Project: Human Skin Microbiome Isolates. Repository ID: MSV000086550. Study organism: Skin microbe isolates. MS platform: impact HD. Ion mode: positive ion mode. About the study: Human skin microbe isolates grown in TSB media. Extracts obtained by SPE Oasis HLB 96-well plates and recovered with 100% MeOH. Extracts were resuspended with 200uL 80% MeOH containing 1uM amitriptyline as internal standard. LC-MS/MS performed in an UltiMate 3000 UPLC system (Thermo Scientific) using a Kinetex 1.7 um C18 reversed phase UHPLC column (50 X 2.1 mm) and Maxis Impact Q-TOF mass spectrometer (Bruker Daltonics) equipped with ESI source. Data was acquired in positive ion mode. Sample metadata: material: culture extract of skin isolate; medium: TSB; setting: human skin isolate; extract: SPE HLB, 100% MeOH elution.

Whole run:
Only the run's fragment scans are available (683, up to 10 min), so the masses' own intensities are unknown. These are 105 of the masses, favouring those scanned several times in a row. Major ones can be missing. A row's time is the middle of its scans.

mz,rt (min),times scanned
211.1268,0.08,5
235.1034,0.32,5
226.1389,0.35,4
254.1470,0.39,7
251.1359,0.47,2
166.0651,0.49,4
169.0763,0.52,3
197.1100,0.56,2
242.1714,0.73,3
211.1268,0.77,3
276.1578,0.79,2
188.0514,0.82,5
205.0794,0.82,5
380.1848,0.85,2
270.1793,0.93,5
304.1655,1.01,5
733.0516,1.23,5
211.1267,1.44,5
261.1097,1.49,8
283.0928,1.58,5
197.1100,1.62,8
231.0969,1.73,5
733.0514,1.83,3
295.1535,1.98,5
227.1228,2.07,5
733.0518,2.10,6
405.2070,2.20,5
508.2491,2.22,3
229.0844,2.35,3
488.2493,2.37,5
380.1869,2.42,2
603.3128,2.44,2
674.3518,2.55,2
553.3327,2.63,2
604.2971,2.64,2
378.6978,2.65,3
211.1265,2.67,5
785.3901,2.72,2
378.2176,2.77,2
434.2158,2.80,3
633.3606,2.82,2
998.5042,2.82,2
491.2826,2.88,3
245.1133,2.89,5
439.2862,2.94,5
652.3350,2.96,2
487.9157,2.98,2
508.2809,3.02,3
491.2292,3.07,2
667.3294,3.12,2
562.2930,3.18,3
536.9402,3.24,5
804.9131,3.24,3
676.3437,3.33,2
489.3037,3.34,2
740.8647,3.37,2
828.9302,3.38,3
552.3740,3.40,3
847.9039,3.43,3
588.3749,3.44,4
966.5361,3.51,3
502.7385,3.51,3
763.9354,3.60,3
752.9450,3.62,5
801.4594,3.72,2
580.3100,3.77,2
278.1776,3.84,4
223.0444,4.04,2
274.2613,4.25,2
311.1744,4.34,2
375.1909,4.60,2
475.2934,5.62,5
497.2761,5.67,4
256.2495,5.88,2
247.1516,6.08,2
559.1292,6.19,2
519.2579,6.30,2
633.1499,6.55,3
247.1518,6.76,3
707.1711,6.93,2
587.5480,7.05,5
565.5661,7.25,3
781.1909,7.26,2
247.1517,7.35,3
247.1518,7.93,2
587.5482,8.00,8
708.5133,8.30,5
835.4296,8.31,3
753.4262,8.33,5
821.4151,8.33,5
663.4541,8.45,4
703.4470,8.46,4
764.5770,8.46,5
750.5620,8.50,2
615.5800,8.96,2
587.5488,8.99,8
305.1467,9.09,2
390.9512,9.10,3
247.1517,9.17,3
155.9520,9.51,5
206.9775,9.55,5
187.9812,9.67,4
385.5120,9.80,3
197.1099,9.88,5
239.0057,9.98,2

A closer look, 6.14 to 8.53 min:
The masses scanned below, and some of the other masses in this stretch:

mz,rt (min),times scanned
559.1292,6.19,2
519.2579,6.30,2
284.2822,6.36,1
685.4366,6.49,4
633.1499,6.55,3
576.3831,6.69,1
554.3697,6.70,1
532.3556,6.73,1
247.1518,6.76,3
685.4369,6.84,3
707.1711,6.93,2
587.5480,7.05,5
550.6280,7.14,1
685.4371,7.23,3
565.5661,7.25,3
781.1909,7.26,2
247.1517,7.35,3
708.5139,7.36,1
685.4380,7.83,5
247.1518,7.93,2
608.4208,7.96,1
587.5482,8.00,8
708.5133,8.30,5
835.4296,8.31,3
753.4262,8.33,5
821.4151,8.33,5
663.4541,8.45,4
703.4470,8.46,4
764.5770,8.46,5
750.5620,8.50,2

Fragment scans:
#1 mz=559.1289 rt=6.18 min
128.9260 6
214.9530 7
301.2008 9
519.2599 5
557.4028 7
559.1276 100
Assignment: Tentative composition C26H25ClN6NaO3S+. A better scan would help confirm this.

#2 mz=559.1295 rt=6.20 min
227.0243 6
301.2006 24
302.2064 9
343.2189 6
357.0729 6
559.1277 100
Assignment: Tentative composition C26H25ClN6NaO3S+. A better scan would help confirm this.

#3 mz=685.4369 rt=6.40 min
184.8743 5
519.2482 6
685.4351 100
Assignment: Ion formula C42H63NaO4P+; adduct and structure open. Another ion of the same compound would help confirm this.

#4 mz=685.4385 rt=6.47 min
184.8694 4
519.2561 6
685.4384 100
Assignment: Ion formula C42H63NaO4P+; adduct and structure open. Another ion of the same compound would help confirm this.

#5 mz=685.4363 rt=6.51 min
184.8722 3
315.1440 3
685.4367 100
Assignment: Tentative composition C42H63NaO4P+. A better scan would help confirm this.

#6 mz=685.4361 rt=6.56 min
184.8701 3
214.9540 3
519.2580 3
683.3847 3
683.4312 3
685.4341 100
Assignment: Tentative composition C42H63NaO4P+. A better scan would help confirm this.

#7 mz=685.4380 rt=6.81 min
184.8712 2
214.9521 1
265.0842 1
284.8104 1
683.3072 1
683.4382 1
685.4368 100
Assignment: Tentative composition C42H63NaO4P+. Another ion of the same compound would help confirm this.

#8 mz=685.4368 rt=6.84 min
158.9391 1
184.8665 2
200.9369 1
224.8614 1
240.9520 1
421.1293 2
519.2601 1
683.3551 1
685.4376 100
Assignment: Ion formula C42H63NaO4P+; adduct and structure open. Another ion of the same compound would help confirm this.

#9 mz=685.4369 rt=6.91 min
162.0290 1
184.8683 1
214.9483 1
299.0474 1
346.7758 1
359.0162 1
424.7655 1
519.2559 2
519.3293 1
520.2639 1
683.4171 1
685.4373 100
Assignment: Ion formula C42H63NaO4P+; adduct and structure open. Another ion of the same compound would help confirm this.

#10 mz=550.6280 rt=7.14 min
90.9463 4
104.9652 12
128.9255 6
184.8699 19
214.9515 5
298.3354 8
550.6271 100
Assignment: Reads as inorganic or metal-containing ion.

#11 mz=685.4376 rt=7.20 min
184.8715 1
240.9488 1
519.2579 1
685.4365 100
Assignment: Ion formula C42H63NaO4P+; adduct and structure open. Another ion of the same compound would help confirm this.

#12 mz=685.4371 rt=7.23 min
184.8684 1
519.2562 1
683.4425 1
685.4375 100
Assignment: Ion formula C42H63NaO4P+; adduct and structure open. Another ion of the same compound would help confirm this.

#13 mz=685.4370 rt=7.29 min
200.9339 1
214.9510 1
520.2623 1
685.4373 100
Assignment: Tentative composition C37H67O7P2+. A better scan would help confirm this.
Annotated peaks: 200.9339 C2H3O7P2+ | 214.9510 C3H5O7P2+ | 685.4373 C37H67O7P2+ precursor

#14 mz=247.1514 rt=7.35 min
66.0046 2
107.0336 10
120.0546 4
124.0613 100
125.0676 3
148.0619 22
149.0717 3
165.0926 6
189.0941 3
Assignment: No annotation.

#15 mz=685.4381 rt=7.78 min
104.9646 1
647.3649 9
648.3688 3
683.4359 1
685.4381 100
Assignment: Tentative composition C42H63NaO4P+. Another ion of the same compound would help confirm this.

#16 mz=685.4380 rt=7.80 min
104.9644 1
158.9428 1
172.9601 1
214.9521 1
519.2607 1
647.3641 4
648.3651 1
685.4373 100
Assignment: Tentative composition C42H63NaO4P+. Another ion of the same compound would help confirm this.

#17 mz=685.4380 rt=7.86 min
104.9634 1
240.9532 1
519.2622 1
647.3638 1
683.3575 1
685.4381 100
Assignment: Ion formula C42H63NaO4P+; adduct and structure open. Another ion of the same compound would help confirm this.

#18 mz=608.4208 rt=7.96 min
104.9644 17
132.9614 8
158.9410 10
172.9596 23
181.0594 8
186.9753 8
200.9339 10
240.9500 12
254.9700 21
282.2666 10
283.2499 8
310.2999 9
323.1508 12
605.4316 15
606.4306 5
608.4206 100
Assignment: Tentative composition C31H64NO6P2+. A better scan would help confirm this.

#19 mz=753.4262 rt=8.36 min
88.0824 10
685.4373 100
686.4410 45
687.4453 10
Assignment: Formula candidates: C40H67O9P2+, score 0.09.

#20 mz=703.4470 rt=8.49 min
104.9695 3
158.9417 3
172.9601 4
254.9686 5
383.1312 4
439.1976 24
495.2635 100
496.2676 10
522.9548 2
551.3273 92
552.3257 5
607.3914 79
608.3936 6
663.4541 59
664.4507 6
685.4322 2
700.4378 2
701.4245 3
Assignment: Tentative composition C42H65NaO5P+.
Annotated peaks: 495.2635 C28H41NaO4P+ | 607.3914 C38H56O4P+ | 663.4541 C42H64O4P+

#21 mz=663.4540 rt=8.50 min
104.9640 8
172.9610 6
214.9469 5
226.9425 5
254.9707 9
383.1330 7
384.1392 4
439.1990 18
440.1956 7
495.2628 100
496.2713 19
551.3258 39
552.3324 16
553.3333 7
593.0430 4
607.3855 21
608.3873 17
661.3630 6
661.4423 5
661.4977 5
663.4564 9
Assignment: Ion formula C42H64O4P+; adduct and structure open. A better scan would help confirm this.

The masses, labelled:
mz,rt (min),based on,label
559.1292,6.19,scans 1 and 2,tentatively C26H25ClN6NaO3S+
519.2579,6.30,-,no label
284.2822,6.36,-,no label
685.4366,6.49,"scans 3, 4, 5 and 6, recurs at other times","probably C42H63NaO4P+ (perhaps background, or a peak's tail)"
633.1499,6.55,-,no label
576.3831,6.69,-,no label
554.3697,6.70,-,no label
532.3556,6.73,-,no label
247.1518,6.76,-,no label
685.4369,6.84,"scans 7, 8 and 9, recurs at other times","tentatively C42H63NaO4P+ (perhaps background, or a peak's tail)"
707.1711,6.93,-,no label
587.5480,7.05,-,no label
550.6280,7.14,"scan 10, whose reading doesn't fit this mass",no label
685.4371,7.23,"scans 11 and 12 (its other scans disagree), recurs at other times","probably C42H63NaO4P+ (perhaps background, or a peak's tail)"
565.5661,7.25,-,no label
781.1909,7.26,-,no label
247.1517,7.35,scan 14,no label
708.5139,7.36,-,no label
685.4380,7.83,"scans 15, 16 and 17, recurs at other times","tentatively C42H63NaO4P+ (perhaps background, or a peak's tail)"
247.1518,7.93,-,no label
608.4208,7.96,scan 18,tentatively C31H64NO6P2+
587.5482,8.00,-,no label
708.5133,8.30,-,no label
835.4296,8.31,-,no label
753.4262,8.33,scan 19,no label
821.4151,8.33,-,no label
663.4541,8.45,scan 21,probably C42H64O4P+
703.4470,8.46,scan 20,tentatively C42H65NaO5P+
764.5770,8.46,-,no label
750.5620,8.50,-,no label